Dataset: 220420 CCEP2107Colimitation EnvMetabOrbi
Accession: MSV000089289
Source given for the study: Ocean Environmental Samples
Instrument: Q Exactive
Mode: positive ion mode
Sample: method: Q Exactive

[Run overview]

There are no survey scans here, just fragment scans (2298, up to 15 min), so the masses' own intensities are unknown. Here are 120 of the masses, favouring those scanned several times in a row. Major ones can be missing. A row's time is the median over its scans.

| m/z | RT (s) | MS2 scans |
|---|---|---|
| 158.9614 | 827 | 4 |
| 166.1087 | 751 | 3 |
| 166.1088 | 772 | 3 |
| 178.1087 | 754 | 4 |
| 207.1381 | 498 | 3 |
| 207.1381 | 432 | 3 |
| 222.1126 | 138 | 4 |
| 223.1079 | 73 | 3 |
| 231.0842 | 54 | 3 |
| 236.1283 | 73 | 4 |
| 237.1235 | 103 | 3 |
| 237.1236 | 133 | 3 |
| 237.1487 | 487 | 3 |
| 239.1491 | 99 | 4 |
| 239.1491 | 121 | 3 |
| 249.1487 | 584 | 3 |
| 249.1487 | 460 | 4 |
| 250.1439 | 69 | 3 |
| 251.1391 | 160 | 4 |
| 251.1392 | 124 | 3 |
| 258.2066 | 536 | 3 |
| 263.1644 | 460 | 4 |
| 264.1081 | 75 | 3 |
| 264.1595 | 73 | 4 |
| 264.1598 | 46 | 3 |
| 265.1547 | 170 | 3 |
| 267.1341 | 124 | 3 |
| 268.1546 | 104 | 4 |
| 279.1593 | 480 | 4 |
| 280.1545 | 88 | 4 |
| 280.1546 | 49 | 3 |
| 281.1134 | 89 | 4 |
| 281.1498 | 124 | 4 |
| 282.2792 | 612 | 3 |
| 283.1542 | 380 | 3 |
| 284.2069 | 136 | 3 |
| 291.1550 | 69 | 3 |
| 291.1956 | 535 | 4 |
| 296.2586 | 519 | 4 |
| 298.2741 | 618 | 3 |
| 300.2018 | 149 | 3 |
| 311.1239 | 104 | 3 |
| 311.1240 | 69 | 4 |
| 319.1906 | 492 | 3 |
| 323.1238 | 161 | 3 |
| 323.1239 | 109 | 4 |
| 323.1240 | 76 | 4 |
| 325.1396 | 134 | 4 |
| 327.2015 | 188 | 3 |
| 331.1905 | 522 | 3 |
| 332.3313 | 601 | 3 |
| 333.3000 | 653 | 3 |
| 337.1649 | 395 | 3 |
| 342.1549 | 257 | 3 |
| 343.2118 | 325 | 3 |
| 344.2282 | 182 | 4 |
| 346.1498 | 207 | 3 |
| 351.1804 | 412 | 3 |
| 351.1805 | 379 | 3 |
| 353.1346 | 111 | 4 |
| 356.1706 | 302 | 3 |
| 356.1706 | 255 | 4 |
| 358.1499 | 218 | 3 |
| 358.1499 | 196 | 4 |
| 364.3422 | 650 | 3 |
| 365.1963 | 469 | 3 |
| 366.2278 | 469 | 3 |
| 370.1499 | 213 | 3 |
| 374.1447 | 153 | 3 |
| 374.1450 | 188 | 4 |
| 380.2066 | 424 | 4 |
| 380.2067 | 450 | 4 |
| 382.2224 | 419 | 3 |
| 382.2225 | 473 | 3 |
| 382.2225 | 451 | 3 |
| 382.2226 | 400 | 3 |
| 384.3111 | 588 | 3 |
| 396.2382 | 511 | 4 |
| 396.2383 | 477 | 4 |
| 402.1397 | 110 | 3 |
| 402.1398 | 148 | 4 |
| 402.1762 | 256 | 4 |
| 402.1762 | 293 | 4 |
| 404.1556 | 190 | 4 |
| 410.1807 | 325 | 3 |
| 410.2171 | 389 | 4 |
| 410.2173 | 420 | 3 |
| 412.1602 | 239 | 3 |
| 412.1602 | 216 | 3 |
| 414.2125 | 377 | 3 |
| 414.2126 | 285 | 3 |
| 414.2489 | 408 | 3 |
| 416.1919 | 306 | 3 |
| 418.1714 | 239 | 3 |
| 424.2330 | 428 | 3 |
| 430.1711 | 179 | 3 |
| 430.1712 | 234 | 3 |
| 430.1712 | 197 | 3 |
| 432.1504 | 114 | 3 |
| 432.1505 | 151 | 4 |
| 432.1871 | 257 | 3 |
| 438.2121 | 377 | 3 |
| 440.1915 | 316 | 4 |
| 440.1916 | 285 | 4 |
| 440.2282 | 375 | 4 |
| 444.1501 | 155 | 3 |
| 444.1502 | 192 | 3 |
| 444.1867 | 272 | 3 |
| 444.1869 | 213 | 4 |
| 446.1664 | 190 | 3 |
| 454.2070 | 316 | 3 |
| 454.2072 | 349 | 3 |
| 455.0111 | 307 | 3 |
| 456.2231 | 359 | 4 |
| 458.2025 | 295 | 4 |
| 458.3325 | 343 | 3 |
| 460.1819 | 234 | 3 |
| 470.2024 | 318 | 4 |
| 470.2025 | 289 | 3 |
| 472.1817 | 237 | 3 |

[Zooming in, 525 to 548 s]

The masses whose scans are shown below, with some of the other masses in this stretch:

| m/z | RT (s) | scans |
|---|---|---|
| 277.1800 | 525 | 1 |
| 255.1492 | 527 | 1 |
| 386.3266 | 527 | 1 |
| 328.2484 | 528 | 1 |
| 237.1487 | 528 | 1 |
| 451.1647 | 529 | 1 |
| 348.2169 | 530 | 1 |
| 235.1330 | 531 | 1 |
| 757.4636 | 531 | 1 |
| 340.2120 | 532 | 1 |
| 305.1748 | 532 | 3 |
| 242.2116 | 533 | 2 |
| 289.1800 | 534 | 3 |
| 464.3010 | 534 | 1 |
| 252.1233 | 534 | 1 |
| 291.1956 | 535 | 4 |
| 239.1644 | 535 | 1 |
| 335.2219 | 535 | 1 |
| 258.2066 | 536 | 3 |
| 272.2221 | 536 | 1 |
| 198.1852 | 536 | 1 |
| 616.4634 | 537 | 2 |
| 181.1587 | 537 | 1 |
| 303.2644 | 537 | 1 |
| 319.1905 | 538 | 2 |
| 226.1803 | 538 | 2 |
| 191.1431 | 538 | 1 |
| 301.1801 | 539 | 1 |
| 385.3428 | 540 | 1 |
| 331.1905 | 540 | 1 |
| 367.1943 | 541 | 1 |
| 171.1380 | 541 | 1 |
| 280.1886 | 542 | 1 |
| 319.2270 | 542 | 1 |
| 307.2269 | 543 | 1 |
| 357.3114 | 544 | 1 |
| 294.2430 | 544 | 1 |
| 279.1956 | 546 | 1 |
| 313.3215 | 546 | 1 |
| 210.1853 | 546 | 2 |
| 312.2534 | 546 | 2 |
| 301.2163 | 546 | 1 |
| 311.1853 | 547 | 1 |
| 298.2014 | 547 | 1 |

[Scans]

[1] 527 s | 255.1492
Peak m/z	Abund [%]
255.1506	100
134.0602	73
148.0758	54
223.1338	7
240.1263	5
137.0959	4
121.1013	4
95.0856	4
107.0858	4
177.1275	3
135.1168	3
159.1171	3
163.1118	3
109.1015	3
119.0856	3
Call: Tentatively N,N-dimethyl-4-[4-(methylamino)benzoyl]aniline, CNc1ccc(C(=O)c2ccc(N(C)C)cc2)cc1 (C16H18N2O, [M+H]+). Estimated probability 0.60. Likely class: Benzene and substituted derivatives.
Ranked candidates for C16H18N2O [M+H]+: N,N-dimethyl-4-[4-(methylamino)benzoyl]aniline, CNc1ccc(C(=O)c2ccc(N(C)C)cc2)cc1 60%; other 40%
Assigned peaks: 255.1506 = precursor; 177.1275 = C12H17O+ (C4H2N2 lost); 163.1118 = C11H15O+ (C5H4N2 lost); 159.1171 = C12H15+ (C4H4N2O lost); 148.0758 = C9H10NO+; 137.0959 = C9H13O+; 135.1168 = C10H15+; 134.0602 = C8H8NO+; 119.0856 = C9H11+; 109.1015 = C8H13+; 107.0858 = C8H11+; 95.0856 = C7H11+

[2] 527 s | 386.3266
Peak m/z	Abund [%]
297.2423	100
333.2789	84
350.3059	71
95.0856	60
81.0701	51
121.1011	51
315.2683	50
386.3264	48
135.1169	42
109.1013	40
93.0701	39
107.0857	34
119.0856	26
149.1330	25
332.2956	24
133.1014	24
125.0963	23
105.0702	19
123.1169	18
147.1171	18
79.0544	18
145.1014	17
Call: Ion formula C22H44NO4+; adduct and structure open. Estimated probability 0.93.
Assigned peaks: 386.3264 = precursor; 350.3059 = C22H40NO2+ (2 H2O lost); 333.2789 = C22H37O2+ (2 H2O + NH3 lost); 332.2956 = C22H38NO+ (3 H2O lost); 315.2683 = C22H35O+; 297.2423 = C18H33O3+ (C4H11NO lost); 149.1330 = C11H17+; 147.1171 = C11H15+; 135.1169 = C10H15+; 125.0963 = C8H13O+; 123.1169 = C9H15+; 119.0856 = C9H11+; 109.1013 = C8H13+; 107.0857 = C8H11+; 105.0702 = C8H9+; 95.0856 = C7H11+; 93.0701 = C7H9+; 81.0701 = C6H9+; 79.0544 = C6H7+

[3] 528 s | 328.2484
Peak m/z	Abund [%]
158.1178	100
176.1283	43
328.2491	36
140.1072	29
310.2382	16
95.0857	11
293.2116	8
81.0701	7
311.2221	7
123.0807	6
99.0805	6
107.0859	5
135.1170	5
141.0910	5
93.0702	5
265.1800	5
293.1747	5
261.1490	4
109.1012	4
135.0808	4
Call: [M+H]+ of C18H33NO4; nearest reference CC(C)CC1NC(=O)CCCCCCCC(C)OC(=O)CC1O, or a close isomer.
Assigned peaks: 328.2491 = precursor; 310.2382 = C18H32NO3+ (H2O lost); 176.1283 = C8H18NO3+; 158.1178 = C8H16NO2+; 140.1072 = C8H14NO+; 135.1170 = C10H15+; 123.0807 = C8H11O+; 107.0859 = C8H11+

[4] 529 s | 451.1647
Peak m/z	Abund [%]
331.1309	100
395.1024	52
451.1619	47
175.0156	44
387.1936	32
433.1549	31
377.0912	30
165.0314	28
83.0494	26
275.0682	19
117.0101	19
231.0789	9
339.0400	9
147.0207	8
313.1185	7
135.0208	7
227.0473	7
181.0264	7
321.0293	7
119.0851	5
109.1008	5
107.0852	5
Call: Ion formula probably C19H33O8P2+. Estimated probability 0.61.
Assigned peaks: 451.1619 = precursor; 433.1549 = C19H31O7P2+ (H2O lost); 395.1024 = C15H25O8P2+ (C4H8 lost); 377.0912 = C15H23O7P2+ (C4H10O lost); 339.0400 = C11H17O8P2+; 321.0293 = C11H15O7P2+; 231.0789 = C10H16O4P+; 227.0473 = C10H12O4P+; 181.0264 = C5H10O5P+; 175.0156 = C6H8O4P+; 165.0314 = C5H10O4P+; 147.0207 = C5H8O3P+; 135.0208 = C4H8O3P+; 119.0851 = C9H11+; 109.1008 = C8H13+; 107.0852 = C8H11+; 83.0494 = C5H7O+

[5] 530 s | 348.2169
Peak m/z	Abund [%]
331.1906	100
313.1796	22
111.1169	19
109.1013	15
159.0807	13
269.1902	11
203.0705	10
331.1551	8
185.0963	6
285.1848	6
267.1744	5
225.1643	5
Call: Ion C20H30NO4+, likely [M+NH4]+ of C20H26O4; structure open. Estimated probability 0.99.
Assigned peaks: 331.1906 = C20H27O4+ (NH3 lost); 313.1796 = C20H25O3+ (H2O + NH3 lost); 285.1848 = C19H25O2+ (CH5NO2 lost); 269.1902 = C19H25O+ (CH5NO3 lost); 267.1744 = C19H23O+; 225.1643 = C17H21+; 203.0705 = C12H11O3+; 185.0963 = C13H13O+; 159.0807 = C11H11O+; 111.1169 = C8H15+; 109.1013 = C8H13+

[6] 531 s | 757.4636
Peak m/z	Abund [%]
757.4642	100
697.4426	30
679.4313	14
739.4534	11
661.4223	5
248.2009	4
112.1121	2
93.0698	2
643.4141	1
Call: Ion C42H65N2O10+, likely [M+H]+ of C42H64N2O10; structure open. Estimated probability 0.72.
Ranked candidates for C42H64N2O10 [M+H]+: CNCCNCC1(O)C2OC(=O)C=C2C2C(CC3(O)C2(C)CCC2C3(O)CC3CC(C(C)C4CCCC4)CCC4C(O)CCC2(C=O)C34OC(C)=O)C1O (in silico) 5%; CNCCNCC1(O)C2OC(=O)C=C2C2C(CC3(OC(C)=O)C2(C)CCC2C3(O)CC3CC(C(C)C4CCCC4)CCC4C(O)CCC2(C=O)C34O)C1O (in silico) 3%; CNCCNCC1(O)C2OC(=O)C=C2C2C(CC3(O)C2(C)CCC2C3(O)CC3CC(C(C)C4CCCC4)CCC4C(OC(C)=O)CCC2(C=O)C34O)C1O (in silico) 3%; other 89%
Assigned peaks: 757.4642 = precursor; 739.4534 = C42H63N2O9+ (H2O lost); 697.4426 = C40H61N2O8+ (C2H4O2 lost); 679.4313 = C40H59N2O7+ (C2H6O3 lost); 661.4223 = C40H57N2O6+; 248.2009 = C16H26NO+; 112.1121 = C7H14N+; 93.0698 = C7H9+

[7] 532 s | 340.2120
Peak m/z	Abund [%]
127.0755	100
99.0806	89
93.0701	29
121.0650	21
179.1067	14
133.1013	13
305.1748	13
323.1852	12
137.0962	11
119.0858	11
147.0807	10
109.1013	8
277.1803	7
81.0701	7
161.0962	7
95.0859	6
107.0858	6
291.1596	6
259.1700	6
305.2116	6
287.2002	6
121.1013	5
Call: Ion formula C18H30NO5+; adduct and structure open. Estimated probability 1.00.
Assigned peaks: 323.1852 = C18H27O5+ (NH3 lost); 305.1748 = C18H25O4+ (H2O + NH3 lost); 291.1596 = C17H23O4+; 277.1803 = C17H25O3+ (CH5NO2 lost); 259.1700 = C17H23O2+; 179.1067 = C11H15O2+; 161.0962 = C11H13O+; 147.0807 = C10H11O+; 137.0962 = C9H13O+; 127.0755 = C7H11O2+; 121.0650 = C8H9O+; 119.0858 = C9H11+; 109.1013 = C8H13+; 107.0858 = C8H11+; 99.0806 = C6H11O+; 95.0859 = C7H11+; 93.0701 = C7H9+; 81.0701 = C6H9+

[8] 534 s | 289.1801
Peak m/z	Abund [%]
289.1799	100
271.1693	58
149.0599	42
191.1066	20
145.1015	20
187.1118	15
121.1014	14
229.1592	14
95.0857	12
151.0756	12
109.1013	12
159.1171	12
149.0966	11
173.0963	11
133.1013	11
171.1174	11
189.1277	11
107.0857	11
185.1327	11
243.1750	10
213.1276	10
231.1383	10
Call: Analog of 3,8,12,16-tetramethyl-7,18-dioxatricyclo[13.3.0.06,8]octadeca-2,11,15-trien-17-one (CC1=CCCC2(C)OC2CCC(C)=CC2OC(=O)C(C)=C2CC1); mass difference -28.0313, -C2H4. (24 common, 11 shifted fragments) Likely C18H24O3, observed as [M+H]+. Treat the relationship as a lead only.
Assigned peaks: 289.1799 = precursor; 271.1693 = C18H23O2+ (H2O lost); 243.1750 = C17H23O+ (CH2O2 lost); 229.1592 = C16H21O+ (C2H4O2 lost); 213.1276 = C15H17O+ (C3H8O2 lost); 191.1066 = C12H15O2+ (C6H10O lost); 189.1277 = C13H17O+; 185.1327 = C14H17+; 173.0963 = C12H13O+; 171.1174 = C13H15+; 159.1171 = C12H15+; 149.0966 = C10H13O+; 149.0599 = C9H9O2+; 109.1013 = C8H13+; 107.0857 = C8H11+; 95.0857 = C7H11+

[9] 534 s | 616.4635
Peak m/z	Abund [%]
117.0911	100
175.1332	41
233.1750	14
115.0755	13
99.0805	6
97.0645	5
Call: PPG (10), CC(O)COC(C)COC(C)COC(C)COC(C)COC(C)COC(C)COC(C)COC(C)COC(C)CO or a close isomer (C30H62O11, [M+NH4]+). Estimated probability 0.92. Likely class: Organooxygen compounds.
Ranked candidates for C30H62O11 [M+NH4]+: PPG (10), CC(O)COC(C)COC(C)COC(C)COC(C)COC(C)COC(C)COC(C)COC(C)COC(C)CO 46%; CC(O)COC(C)COC(C)COC(C)COC(C)COCC(C)OCC(C)OCC(C)OCC(C)OCC(C)O 10%; other 44%
Assigned peaks: 233.1750 = C12H25O4+; 175.1332 = C9H19O3+; 117.0911 = C6H13O2+; 115.0755 = C6H11O2+; 99.0805 = C6H11O+; 97.0645 = C6H9O+

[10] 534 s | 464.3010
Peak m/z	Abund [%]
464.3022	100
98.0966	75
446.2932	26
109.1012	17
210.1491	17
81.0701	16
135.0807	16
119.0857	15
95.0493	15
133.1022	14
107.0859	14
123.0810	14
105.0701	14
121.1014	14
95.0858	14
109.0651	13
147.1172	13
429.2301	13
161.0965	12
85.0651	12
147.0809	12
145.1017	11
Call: Ion formula C26H42NO6+; adduct and structure open. Estimated probability 0.97.
Assigned peaks: 464.3022 = precursor; 210.1491 = C12H20NO2+; 161.0965 = C11H13O+; 147.1172 = C11H15+; 147.0809 = C10H11O+; 123.0810 = C8H11O+; 119.0857 = C9H11+; 109.1012 = C8H13+; 109.0651 = C7H9O+; 107.0859 = C8H11+; 105.0701 = C8H9+; 98.0966 = C6H12N+; 95.0858 = C7H11+; 95.0493 = C6H7O+; 85.0651 = C5H9O+; 81.0701 = C6H9+

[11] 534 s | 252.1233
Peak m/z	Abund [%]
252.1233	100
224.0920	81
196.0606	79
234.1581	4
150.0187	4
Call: [M+H]+ of C13H17NO4, probably CCOC(=O)c1cc(C(=O)OCC)c(C)nc1C. Estimated probability 0.72. Likely class: Pyridines and derivatives.
Ranked candidates for C13H17NO4 [M+H]+: CCOC(=O)c1cc(C(=O)OCC)c(C)nc1C 72%; diethyl 2-ethylpyridine-3,5-dicarboxylate, CCOC(=O)c1cnc(CC)c(C(=O)OCC)c1 8%; other 20%
Assigned peaks: 252.1233 = precursor; 224.0920 = C11H14NO4+ (C2H4 lost); 196.0606 = C9H10NO4+ (C4H8 lost); 150.0187 = C7H4NO3+

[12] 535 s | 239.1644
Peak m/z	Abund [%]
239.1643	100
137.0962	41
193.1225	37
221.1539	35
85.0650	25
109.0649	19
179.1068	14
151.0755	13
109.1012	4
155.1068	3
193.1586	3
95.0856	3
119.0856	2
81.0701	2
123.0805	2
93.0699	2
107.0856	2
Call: Ion C14H23O3+, likely [M+H]+ of C14H22O3; structure open. Estimated probability 0.98.
Assigned peaks: 239.1643 = precursor; 221.1539 = C14H21O2+ (H2O lost); 193.1586 = C13H21O+ (CH2O2 lost); 193.1225 = C12H17O2+ (C2H6O lost); 179.1068 = C11H15O2+ (C3H8O lost); 155.1068 = C9H15O2+ (C5H8O lost); 151.0755 = C9H11O2+ (C5H12O lost); 137.0962 = C9H13O+; 123.0805 = C8H11O+; 119.0856 = C9H11+; 109.1012 = C8H13+; 109.0649 = C7H9O+; 107.0856 = C8H11+; 95.0856 = C7H11+; 93.0699 = C7H9+; 85.0650 = C5H9O+; 81.0701 = C6H9+

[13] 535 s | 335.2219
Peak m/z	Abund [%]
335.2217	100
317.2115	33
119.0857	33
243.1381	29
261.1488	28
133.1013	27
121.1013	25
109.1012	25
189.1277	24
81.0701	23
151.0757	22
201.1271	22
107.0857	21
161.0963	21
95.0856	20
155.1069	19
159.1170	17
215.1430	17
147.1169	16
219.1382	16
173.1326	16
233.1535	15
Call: Ion formula C20H31O4+; adduct and structure open. Estimated probability 1.00.
Assigned peaks: 335.2217 = precursor; 317.2115 = C20H29O3+ (H2O lost); 261.1488 = C16H21O3+ (C4H10O lost); 233.1535 = C15H21O2+; 219.1382 = C14H19O2+; 215.1430 = C15H19O+; 201.1271 = C14H17O+; 189.1277 = C13H17O+; 173.1326 = C13H17+; 161.0963 = C11H13O+; 159.1170 = C12H15+; 155.1069 = C9H15O2+; 151.0757 = C9H11O2+; 147.1169 = C11H15+; 119.0857 = C9H11+; 109.1012 = C8H13+; 107.0857 = C8H11+; 95.0856 = C7H11+; 81.0701 = C6H9+

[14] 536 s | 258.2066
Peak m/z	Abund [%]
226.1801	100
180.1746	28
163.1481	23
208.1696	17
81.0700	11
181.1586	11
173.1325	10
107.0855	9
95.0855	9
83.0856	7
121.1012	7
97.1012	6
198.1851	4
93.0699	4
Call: Ion formula C14H28NO3+; adduct and structure open. Estimated probability 1.00. Likely class: Fatty Acyls.
Assigned peaks: 226.1801 = C13H24NO2+ (CH4O lost); 208.1696 = C13H22NO+; 198.1851 = C12H24NO+ (C2H4O2 lost); 181.1586 = C12H21O+ (C2H7NO2 lost); 180.1746 = C12H22N+ (C2H6O3 lost); 173.1325 = C13H17+; 163.1481 = C12H19+; 107.0855 = C8H11+; 97.1012 = C7H13+; 95.0855 = C7H11+; 93.0699 = C7H9+; 83.0856 = C6H11+; 81.0700 = C6H9+

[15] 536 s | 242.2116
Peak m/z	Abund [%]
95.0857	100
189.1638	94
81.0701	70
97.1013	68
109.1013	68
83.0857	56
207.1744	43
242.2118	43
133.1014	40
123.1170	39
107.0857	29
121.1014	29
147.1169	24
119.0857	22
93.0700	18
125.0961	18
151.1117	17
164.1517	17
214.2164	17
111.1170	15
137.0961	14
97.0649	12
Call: Ion formula C14H28NO2+; adduct and structure open. Estimated probability 1.00.
Assigned peaks: 242.2118 = precursor; 214.2164 = C13H28NO+ (CO lost); 207.1744 = C14H23O+ (H2O + NH3 lost); 189.1638 = C14H21+ (2 H2O + NH3 lost); 147.1169 = C11H15+; 125.0961 = C8H13O+; 123.1170 = C9H15+; 119.0857 = C9H11+; 111.1170 = C8H15+; 109.1013 = C8H13+; 107.0857 = C8H11+; 97.1013 = C7H13+; 97.0649 = C6H9O+; 95.0857 = C7H11+; 93.0700 = C7H9+; 83.0857 = C6H11+; 81.0701 = C6H9+

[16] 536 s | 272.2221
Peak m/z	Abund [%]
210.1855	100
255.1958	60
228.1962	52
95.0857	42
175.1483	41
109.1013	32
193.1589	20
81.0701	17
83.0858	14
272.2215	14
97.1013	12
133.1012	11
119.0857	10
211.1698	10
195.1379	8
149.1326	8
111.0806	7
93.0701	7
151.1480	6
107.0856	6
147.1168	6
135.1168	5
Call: Ion formula C15H30NO3+; adduct and structure open. Estimated probability 0.99.
Assigned peaks: 272.2215 = precursor; 255.1958 = C15H27O3+ (NH3 lost); 228.1962 = C13H26NO2+ (C2H4O lost); 211.1698 = C13H23O2+ (C2H7NO lost); 210.1855 = C13H24NO+ (C2H6O2 lost); 195.1379 = C12H19O2+; 193.1589 = C13H21O+; 175.1483 = C13H19+; 151.1480 = C11H19+; 149.1326 = C11H17+; 147.1168 = C11H15+; 135.1168 = C10H15+; 119.0857 = C9H11+; 111.0806 = C7H11O+; 109.1013 = C8H13+; 107.0856 = C8H11+; 97.1013 = C7H13+; 95.0857 = C7H11+; 93.0701 = C7H9+; 83.0858 = C6H11+; 81.0701 = C6H9+

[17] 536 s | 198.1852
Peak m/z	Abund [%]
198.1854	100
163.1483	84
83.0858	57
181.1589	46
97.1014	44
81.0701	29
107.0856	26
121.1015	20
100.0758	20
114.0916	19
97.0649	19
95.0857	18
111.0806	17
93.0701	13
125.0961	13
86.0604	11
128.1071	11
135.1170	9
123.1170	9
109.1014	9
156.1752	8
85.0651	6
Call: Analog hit: 3-hydroxylauric acid | CCCCCCCCCC(O)CC(=O)O | [M+H-H2O]+ | delta -0.9840 | +HN -O. 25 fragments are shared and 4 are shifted. That gives C12H24NO+. Most simply O replaced by NH (such as acid to amide), position undetermined.
Assigned peaks: 198.1854 = precursor; 181.1589 = C12H21O+ (NH3 lost); 163.1483 = C12H19+ (H2O + NH3 lost); 135.1170 = C10H15+; 128.1071 = C7H14NO+ (C5H10 lost); 125.0961 = C8H13O+ (C4H11N lost); 123.1170 = C9H15+ (C3H9NO lost); 114.0916 = C6H12NO+ (C6H12 lost); 111.0806 = C7H11O+ (C5H13N lost); 109.1014 = C8H13+ (C4H11NO lost); 107.0856 = C8H11+; 100.0758 = C5H10NO+ (C7H14 lost); 97.1014 = C7H13+; 97.0649 = C6H9O+; 95.0857 = C7H11+; 93.0701 = C7H9+; 86.0604 = C4H8NO+; 85.0651 = C5H9O+; 83.0858 = C6H11+; 81.0701 = C6H9+

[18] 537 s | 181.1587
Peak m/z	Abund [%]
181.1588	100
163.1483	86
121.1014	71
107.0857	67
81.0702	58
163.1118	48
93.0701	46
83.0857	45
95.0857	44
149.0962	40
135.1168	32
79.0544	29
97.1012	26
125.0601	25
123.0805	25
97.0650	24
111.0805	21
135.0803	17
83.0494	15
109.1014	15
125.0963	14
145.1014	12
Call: Ion formula C12H21O+; adduct and structure open. Estimated probability 1.00.
Assigned peaks: 181.1588 = precursor; 163.1483 = C12H19+ (H2O lost); 135.1168 = C10H15+ (C2H6O lost); 125.0963 = C8H13O+ (C4H8 lost); 123.0805 = C8H11O+ (C4H10 lost); 111.0805 = C7H11O+ (C5H10 lost); 109.1014 = C8H13+ (C4H8O lost); 107.0857 = C8H11+ (C4H10O lost); 97.1012 = C7H13+ (C5H8O lost); 97.0650 = C6H9O+ (C6H12 lost); 95.0857 = C7H11+ (C5H10O lost); 93.0701 = C7H9+ (C5H12O lost); 83.0857 = C6H11+ (C6H10O lost); 83.0494 = C5H7O+ (C7H14 lost); 81.0702 = C6H9+; 79.0544 = C6H7+

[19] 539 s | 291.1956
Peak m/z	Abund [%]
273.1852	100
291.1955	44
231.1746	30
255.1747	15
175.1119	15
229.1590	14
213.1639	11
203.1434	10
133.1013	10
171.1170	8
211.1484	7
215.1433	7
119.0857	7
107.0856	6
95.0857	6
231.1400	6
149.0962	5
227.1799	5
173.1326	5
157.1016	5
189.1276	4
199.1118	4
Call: Ion C18H27O3+, likely [M+H]+ of C18H26O3; structure open. Estimated probability 0.97.
Assigned peaks: 291.1955 = precursor; 273.1852 = C18H25O2+ (H2O lost); 255.1747 = C18H23O+ (2 H2O lost); 231.1746 = C16H23O+ (C2H4O2 lost); 229.1590 = C16H21O+ (C2H6O2 lost); 227.1799 = C17H23+ (CH2O2 + H2O lost); 215.1433 = C15H19O+ (C3H8O2 lost); 213.1639 = C16H21+ (C2H6O3 lost); 211.1484 = C16H19+; 203.1434 = C14H19O+ (C4H8O2 lost); 189.1276 = C13H17O+; 175.1119 = C12H15O+; 173.1326 = C13H17+; 171.1170 = C13H15+; 157.1016 = C12H13+; 149.0962 = C10H13O+; 119.0857 = C9H11+; 107.0856 = C8H11+; 95.0857 = C7H11+

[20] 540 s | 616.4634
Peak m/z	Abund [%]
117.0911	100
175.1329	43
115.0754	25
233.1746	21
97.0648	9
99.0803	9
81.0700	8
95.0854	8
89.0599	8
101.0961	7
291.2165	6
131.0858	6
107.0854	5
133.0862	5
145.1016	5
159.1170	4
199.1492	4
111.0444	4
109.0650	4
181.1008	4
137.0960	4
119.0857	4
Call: [M+NH4]+ of C30H62O11; probably PPG (10), CC(O)COC(C)COC(C)COC(C)COC(C)COC(C)COC(C)COC(C)COC(C)COC(C)CO or a near isomer. Estimated probability 0.85. Likely class: Organooxygen compounds.
Ranked candidates for C30H62O11 [M+NH4]+: PPG (10), CC(O)COC(C)COC(C)COC(C)COC(C)COC(C)COC(C)COC(C)COC(C)COC(C)CO 21%; other 79%
Assigned peaks: 291.2165 = C15H31O5+; 233.1746 = C12H25O4+; 199.1492 = C15H19+; 181.1008 = C14H13+; 175.1329 = C9H19O3+; 159.1170 = C12H15+; 137.0960 = C9H13O+; 131.0858 = C10H11+; 119.0857 = C9H11+; 117.0911 = C6H13O2+; 115.0754 = C6H11O2+; 111.0444 = C6H7O2+; 109.0650 = C7H9O+; 107.0854 = C8H11+; 101.0961 = C6H13O+; 99.0803 = C6H11O+; 97.0648 = C6H9O+; 95.0854 = C7H11+; 89.0599 = C4H9O2+; 81.0700 = C6H9+

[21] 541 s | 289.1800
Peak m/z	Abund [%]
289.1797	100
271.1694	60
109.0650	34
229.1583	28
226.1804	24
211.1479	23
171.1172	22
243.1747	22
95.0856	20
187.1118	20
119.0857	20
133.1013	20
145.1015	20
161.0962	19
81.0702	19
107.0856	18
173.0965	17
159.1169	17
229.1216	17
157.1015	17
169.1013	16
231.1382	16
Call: Ion formula C18H25O3+; adduct and structure open. Estimated probability 1.00.
Assigned peaks: 289.1797 = precursor; 271.1694 = C18H23O2+ (H2O lost); 243.1747 = C17H23O+ (CH2O2 lost); 231.1382 = C15H19O2+ (C3H6O lost); 229.1583 = C16H21O+ (C2H4O2 lost); 229.1216 = C15H17O2+ (C3H8O lost); 211.1479 = C16H19+ (C2H6O3 lost); 187.1118 = C13H15O+; 173.0965 = C12H13O+; 171.1172 = C13H15+; 169.1013 = C13H13+; 161.0962 = C11H13O+; 159.1169 = C12H15+; 157.1015 = C12H13+; 119.0857 = C9H11+; 109.0650 = C7H9O+; 107.0856 = C8H11+; 95.0856 = C7H11+; 81.0702 = C6H9+

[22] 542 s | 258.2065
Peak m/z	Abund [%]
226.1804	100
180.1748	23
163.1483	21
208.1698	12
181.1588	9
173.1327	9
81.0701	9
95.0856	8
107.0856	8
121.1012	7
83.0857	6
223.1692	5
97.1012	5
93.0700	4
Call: Ion formula C14H28NO3+; adduct and structure open. Estimated probability 1.00. Likely class: Fatty Acyls.
Assigned peaks: 226.1804 = C13H24NO2+ (CH4O lost); 223.1692 = C14H23O2+ (H2O + NH3 lost); 208.1698 = C13H22NO+; 181.1588 = C12H21O+ (C2H7NO2 lost); 180.1748 = C12H22N+ (C2H6O3 lost); 173.1327 = C13H17+; 163.1483 = C12H19+; 107.0856 = C8H11+; 97.1012 = C7H13+; 95.0856 = C7H11+; 93.0700 = C7H9+; 83.0857 = C6H11+; 81.0701 = C6H9+

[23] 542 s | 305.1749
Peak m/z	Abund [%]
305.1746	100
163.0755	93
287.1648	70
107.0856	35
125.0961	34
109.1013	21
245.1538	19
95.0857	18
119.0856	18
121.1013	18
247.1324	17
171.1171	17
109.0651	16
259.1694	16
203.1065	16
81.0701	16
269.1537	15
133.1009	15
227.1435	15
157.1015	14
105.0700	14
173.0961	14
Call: Ion formula C18H25O4+; adduct and structure open. Estimated probability 1.00.
Assigned peaks: 305.1746 = precursor; 287.1648 = C18H23O3+ (H2O lost); 269.1537 = C18H21O2+ (2 H2O lost); 259.1694 = C17H23O2+ (CH2O2 lost); 247.1324 = C15H19O3+ (C3H6O lost); 245.1538 = C16H21O2+ (C2H4O2 lost); 227.1435 = C16H19O+ (C2H6O3 lost); 203.1065 = C13H15O2+; 173.0961 = C12H13O+; 171.1171 = C13H15+; 163.0755 = C10H11O2+; 157.1015 = C12H13+; 125.0961 = C8H13O+; 119.0856 = C9H11+; 109.1013 = C8H13+; 109.0651 = C7H9O+; 107.0856 = C8H11+; 105.0700 = C8H9+; 95.0857 = C7H11+; 81.0701 = C6H9+

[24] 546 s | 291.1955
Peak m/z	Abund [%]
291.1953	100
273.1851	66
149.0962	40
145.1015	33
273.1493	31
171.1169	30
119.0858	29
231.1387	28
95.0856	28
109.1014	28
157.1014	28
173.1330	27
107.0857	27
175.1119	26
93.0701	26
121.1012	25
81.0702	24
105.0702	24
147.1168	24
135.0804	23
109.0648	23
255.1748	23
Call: Ion formula C18H27O3+; adduct and structure open. Estimated probability 1.00.
Assigned peaks: 291.1953 = precursor; 273.1851 = C18H25O2+ (H2O lost); 255.1748 = C18H23O+ (2 H2O lost); 231.1387 = C15H19O2+ (C3H8O lost); 175.1119 = C12H15O+; 173.1330 = C13H17+; 171.1169 = C13H15+; 157.1014 = C12H13+; 149.0962 = C10H13O+; 147.1168 = C11H15+; 119.0858 = C9H11+; 109.1014 = C8H13+; 109.0648 = C7H9O+; 107.0857 = C8H11+; 105.0702 = C8H9+; 95.0856 = C7H11+; 93.0701 = C7H9+; 81.0702 = C6H9+

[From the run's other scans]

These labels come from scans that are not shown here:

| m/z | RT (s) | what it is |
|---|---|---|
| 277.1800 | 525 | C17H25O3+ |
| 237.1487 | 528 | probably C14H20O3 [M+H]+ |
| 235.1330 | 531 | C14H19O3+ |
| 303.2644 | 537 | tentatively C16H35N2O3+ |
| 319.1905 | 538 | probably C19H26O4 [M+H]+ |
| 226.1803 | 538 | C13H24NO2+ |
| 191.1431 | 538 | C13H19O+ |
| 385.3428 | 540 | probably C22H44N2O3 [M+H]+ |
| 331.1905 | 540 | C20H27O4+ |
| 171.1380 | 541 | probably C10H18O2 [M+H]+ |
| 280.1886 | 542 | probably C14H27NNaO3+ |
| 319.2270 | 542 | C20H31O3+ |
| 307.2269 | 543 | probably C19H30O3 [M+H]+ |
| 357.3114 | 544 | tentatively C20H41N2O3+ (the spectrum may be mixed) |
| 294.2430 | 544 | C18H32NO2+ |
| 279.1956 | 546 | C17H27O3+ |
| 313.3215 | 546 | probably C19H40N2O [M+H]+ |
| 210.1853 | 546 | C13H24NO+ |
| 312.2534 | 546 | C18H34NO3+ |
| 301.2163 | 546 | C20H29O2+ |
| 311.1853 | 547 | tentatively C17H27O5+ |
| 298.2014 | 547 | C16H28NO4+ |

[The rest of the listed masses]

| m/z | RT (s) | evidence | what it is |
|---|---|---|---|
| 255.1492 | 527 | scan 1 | tentatively N,N-dimethyl-4-[4-(methylamino)benzoyl]aniline, C16H18N2O [M+H]+, usually a lab contaminant |
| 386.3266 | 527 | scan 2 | C22H44NO4+ |
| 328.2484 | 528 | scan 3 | tentatively CC(C)CC1NC(=O)CCCCCCCC(C)OC(=O)CC1O or an isomer, C18H33NO4 [M+H]+ |
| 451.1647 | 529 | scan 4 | tentatively C19H33O8P2+ |
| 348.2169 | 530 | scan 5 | probably C20H26O4 [M+NH4]+ |
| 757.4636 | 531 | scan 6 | probably C42H64N2O10 [M+H]+ |
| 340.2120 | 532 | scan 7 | C18H30NO5+ |
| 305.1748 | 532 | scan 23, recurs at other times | C18H25O4+ (perhaps background, or a peak's tail) |
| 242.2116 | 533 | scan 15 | C14H28NO2+ |
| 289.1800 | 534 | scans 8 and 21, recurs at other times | probably C18H24O3 [M+H]+ (perhaps background, or a peak's tail) |
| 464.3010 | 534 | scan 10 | C26H42NO6+ |
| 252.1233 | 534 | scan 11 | likely CCOC(=O)c1cc(C(=O)OCC)c(C)nc1C, C13H17NO4 [M+H]+ |
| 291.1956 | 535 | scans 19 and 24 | probably C18H26O3 [M+H]+ |
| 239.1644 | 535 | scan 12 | probably C14H22O3 [M+H]+ |
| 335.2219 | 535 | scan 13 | C20H31O4+ |
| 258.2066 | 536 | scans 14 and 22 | C14H28NO3+ |
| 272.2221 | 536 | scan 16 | C15H30NO3+ |
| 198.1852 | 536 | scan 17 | C12H24NO+ |
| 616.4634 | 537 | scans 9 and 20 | PPG (10) or an isomer, C30H62O11 [M+NH4]+, usually a lab contaminant |
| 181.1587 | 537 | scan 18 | C12H21O+ |
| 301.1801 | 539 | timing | probably [M+H-H2O]+ of the molecule that gives 319.1905 (C19H26O4) |
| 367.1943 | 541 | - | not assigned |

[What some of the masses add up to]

- At 538 s, 2 masses probably come from one molecule, C19H26O4: 319.1905 [M+H]+ and 301.1801 [M+H-H2O]+.